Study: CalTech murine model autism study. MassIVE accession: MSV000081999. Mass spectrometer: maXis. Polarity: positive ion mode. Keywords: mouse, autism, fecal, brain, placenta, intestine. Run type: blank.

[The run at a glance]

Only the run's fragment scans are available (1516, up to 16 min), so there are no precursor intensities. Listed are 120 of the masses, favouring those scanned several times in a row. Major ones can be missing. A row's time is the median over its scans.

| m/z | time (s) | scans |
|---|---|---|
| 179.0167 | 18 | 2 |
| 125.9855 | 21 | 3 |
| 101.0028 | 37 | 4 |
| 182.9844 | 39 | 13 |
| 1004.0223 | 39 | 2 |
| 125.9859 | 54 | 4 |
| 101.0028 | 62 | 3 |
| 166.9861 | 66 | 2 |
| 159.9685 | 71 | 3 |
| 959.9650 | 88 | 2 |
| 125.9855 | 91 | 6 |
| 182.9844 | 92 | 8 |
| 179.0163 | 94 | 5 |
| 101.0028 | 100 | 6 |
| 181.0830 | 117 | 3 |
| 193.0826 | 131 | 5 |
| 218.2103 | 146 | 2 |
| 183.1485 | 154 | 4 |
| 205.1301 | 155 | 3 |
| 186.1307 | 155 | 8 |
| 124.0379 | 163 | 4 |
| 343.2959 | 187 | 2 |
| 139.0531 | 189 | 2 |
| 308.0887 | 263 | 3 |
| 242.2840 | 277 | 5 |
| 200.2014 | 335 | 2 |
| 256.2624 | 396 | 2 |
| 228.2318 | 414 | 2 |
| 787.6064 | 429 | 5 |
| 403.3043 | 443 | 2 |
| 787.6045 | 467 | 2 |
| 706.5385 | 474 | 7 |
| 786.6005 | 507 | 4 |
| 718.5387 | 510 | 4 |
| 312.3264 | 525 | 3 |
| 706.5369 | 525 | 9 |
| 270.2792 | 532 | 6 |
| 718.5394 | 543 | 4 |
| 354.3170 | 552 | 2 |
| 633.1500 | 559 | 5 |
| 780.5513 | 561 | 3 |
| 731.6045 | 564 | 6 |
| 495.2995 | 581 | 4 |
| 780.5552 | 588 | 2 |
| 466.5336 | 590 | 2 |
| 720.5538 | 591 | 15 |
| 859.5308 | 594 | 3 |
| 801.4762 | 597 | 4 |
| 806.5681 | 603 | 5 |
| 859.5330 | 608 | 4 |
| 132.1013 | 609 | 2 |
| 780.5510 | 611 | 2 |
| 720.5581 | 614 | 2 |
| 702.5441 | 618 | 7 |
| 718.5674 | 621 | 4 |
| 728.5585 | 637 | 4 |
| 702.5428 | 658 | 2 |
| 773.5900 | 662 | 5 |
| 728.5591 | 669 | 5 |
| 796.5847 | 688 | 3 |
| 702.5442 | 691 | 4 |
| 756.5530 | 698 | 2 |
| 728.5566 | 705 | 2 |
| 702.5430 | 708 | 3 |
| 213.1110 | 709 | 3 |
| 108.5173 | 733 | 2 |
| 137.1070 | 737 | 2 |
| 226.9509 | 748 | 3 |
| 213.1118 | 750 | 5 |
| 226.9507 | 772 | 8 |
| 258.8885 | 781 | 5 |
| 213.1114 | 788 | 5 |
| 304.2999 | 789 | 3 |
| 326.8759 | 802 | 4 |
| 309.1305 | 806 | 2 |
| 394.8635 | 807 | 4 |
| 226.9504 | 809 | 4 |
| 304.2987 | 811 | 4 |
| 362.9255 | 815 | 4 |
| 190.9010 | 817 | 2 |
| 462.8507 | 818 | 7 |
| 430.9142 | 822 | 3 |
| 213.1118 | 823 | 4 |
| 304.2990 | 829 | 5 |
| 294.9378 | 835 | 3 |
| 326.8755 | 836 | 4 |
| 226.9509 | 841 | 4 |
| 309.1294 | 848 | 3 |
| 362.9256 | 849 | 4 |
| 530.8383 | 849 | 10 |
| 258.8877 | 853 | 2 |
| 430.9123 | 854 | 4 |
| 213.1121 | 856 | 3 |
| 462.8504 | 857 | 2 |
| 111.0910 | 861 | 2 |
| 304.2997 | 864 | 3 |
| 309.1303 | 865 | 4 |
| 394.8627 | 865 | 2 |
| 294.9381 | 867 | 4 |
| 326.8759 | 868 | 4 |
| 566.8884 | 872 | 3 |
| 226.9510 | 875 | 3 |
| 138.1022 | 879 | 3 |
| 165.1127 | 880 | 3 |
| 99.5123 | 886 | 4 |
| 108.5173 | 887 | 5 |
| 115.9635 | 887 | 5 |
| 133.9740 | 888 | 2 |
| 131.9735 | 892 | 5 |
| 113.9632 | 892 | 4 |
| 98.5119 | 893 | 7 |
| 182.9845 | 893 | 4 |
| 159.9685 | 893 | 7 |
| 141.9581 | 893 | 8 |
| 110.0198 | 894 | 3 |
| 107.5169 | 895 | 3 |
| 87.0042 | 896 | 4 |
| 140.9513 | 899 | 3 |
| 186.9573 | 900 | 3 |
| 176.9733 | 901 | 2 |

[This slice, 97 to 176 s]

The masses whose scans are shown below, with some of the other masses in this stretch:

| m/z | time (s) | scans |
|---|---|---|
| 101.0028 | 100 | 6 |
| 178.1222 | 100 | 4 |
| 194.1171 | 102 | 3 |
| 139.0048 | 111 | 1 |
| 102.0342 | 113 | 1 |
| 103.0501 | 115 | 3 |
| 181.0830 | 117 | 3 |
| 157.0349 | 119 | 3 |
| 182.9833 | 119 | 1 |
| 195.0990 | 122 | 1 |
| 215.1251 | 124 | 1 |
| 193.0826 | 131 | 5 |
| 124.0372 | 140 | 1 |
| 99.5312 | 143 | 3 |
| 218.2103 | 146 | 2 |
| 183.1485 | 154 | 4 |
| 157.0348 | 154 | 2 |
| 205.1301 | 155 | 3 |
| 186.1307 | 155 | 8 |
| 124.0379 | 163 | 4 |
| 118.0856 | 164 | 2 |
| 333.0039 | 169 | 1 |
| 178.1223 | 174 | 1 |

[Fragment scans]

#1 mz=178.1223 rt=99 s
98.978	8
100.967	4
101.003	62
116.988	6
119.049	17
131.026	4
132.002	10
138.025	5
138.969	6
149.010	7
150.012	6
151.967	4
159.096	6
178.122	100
The ion is C11H16NO+. This scan alone may not settle the call.

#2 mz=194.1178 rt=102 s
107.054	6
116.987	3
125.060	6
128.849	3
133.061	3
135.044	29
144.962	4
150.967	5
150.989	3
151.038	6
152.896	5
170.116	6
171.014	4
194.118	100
Tentative composition C11H16NO2+.

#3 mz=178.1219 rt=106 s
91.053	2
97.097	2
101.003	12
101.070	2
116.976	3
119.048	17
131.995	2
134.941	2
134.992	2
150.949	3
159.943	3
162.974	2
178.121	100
Tentative composition C11H16NO+.

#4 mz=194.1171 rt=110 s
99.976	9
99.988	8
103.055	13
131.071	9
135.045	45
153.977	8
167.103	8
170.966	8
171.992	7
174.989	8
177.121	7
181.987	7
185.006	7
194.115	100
Losses from the precursor: C3H9N to 135.045, C3H9NO2 to 103.055. Formula: undetermined. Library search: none.

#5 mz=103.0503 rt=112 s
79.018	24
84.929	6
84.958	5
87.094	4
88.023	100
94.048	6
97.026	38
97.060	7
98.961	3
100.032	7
Tentative composition C3H7N2O2+. This scan alone may not settle the call. Much of the strong signal is not assigned to this ion.

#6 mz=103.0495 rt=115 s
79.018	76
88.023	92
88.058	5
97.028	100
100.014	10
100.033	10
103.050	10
Tentative composition C3H7N2O2+. This scan alone may not settle the call. Much of the strong signal is not assigned to this ion.

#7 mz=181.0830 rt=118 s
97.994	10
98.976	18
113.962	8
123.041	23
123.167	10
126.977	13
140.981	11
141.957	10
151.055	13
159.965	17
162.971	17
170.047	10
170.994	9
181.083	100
Tentative composition C8H14NaO3+. This spectrum alone may not be enough to confirm it.

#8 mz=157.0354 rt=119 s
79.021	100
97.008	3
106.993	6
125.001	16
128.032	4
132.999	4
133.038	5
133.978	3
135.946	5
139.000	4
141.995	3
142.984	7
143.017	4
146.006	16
Tentative composition C4H13O2S2+. This scan alone may not settle the call.
Peak assignments: 79.021 C2H7OS+

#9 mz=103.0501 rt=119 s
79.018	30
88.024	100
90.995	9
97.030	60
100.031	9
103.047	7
Tentative composition C3H7N2O2+. Much of the strong signal is not assigned to this ion.

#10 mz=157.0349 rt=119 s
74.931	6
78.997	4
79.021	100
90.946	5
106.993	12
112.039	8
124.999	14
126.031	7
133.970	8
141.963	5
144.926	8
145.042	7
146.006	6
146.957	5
The ion is C4H13O2S2+. This scan alone may not settle the call.
Peak assignments: 79.021 C2H7OS+

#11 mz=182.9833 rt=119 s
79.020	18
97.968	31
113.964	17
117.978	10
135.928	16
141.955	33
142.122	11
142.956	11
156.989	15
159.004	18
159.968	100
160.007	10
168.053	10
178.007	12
Likely inorganic or metal-containing ion. This scan alone may not settle the call.

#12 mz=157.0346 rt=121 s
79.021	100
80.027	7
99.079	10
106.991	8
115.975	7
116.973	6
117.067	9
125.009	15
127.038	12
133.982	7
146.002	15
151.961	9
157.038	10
Tentative composition C4H13O2S2+.
Peak assignments: 125.009 C3H9OS2+ | 79.021 C2H7OS+

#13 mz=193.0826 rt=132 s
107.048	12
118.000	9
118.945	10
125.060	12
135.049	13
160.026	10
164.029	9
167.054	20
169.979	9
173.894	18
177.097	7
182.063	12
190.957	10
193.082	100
Tentative composition C9H14NaO3+. Another ion of the same compound would help confirm this.

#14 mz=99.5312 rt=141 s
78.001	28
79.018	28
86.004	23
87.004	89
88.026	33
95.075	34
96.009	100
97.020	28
Formula: undetermined. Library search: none.

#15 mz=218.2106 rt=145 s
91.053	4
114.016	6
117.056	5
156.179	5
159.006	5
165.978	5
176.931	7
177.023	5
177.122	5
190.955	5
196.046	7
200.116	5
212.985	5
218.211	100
Tentative composition C12H28NO2+. This scan alone may not settle the call.

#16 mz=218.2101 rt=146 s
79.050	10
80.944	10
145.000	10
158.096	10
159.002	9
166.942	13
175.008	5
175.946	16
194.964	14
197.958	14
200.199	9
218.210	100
Tentative composition C12H28NO2+. This scan alone may not settle the call.

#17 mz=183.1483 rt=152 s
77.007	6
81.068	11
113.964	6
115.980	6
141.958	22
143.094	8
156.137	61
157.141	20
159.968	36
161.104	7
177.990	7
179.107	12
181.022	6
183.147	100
The ion is C10H19N2O+. This scan alone may not settle the call.

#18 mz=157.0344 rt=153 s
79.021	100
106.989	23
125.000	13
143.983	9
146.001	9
The ion is C4H13O2S2+.
Peak assignments: 79.021 C2H7OS+

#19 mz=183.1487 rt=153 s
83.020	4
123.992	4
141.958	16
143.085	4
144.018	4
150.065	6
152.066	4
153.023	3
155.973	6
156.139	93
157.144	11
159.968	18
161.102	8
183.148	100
C10H19N2O+; most likely C10H18N2O as [M+H]+. No structure assigned. This scan alone may not settle the call.
Peak assignments: 183.148 precursor | 156.139 C9H18NO+

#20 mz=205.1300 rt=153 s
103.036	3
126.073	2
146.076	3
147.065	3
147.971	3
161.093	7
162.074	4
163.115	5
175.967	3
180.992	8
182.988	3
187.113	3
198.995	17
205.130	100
Comes out with scan 19, and the two masses fit one molecule, C10H18N2O, as [M+H]+ there and [M+Na]+ here. So this ion is probably C10H18N2NaO+.

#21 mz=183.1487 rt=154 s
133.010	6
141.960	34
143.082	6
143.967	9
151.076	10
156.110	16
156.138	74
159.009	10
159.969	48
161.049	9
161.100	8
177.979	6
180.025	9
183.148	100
Tentative composition C10H19N2O+.

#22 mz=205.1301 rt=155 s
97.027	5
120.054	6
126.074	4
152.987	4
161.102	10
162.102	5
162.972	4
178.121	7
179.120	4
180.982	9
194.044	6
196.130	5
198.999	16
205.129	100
Appears at about the same time as scan 19, and the two masses fit one molecule, C10H18N2O, as [M+H]+ there and [M+Na]+ here. The ion is then C10H18N2NaO+.

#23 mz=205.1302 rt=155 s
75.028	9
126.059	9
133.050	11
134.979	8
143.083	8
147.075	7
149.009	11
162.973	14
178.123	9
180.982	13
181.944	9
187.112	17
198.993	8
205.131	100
Appears at about the same time as scan 19, and the two masses fit one molecule, C10H18N2O, as [M+H]+ there and [M+Na]+ here. The ion is then C10H18N2NaO+.

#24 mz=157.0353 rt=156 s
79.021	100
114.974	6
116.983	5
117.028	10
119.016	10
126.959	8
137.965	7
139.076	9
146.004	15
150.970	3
Tentative composition C4H13O2S2+. This scan alone may not settle the call.
Peak assignments: 79.021 C2H7OS+

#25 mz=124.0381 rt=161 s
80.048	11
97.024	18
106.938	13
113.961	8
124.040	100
Tentative composition C6H6NO2+. This scan alone may not settle the call.

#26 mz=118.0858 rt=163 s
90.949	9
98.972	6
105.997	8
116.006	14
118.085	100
Tentative composition C5H12NO2+.

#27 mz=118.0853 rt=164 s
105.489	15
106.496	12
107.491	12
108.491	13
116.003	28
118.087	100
Tentative composition C5H12NO2+. This scan alone may not settle the call.

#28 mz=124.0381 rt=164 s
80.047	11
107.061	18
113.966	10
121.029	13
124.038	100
Tentative composition C6H6NO2+. This scan alone may not settle the call.

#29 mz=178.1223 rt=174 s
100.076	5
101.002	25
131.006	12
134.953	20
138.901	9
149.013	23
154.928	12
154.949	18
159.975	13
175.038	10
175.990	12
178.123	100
Tentative composition C11H16NO+. This scan alone may not settle the call. Much of the strong signal is not assigned to this ion.

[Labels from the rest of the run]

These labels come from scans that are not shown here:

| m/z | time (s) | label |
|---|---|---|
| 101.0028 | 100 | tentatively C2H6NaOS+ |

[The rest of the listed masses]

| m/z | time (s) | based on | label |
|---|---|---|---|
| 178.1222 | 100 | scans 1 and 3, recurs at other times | probably C11H16NO+ (perhaps background, or a peak's tail) |
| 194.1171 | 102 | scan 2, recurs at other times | tentatively C11H16NO2+ (perhaps background, or a peak's tail) |
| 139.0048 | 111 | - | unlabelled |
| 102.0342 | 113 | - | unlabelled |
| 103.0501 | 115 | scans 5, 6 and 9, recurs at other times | tentatively C3H7N2O2+ (the spectrum may be mixed) (perhaps background, or a peak's tail) |
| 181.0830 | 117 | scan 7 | tentatively C8H14NaO3+ |
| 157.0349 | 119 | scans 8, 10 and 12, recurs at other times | tentatively C4H13O2S2+ (perhaps background, or a peak's tail) |
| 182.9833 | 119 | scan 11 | probably an inorganic or metal-containing ion |
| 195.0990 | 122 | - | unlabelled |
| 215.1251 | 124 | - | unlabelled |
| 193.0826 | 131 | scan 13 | tentatively C9H14NaO3+ |
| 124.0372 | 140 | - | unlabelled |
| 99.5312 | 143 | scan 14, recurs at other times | unlabelled (perhaps background, or a peak's tail) |
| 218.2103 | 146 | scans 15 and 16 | tentatively C12H28NO2+ |
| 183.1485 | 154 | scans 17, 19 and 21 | probably C10H18N2O [M+H]+ |
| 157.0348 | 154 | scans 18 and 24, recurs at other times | C4H13O2S2+ (perhaps background, or a peak's tail) |
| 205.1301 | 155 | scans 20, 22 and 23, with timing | probably [M+Na]+ of the molecule that gives 183.1485 (C10H18N2O) |
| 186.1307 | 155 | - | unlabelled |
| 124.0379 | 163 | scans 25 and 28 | tentatively C6H6NO2+ |
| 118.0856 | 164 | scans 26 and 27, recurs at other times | tentatively C5H12NO2+ (perhaps background, or a peak's tail) |
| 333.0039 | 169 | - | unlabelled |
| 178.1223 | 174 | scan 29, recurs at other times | tentatively C11H16NO+ (the spectrum may be mixed) (perhaps background, or a peak's tail) |

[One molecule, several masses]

- At 154 s, 2 masses probably come from one molecule, C10H18N2O: 183.1485 [M+H]+ and 205.1301 [M+Na]+.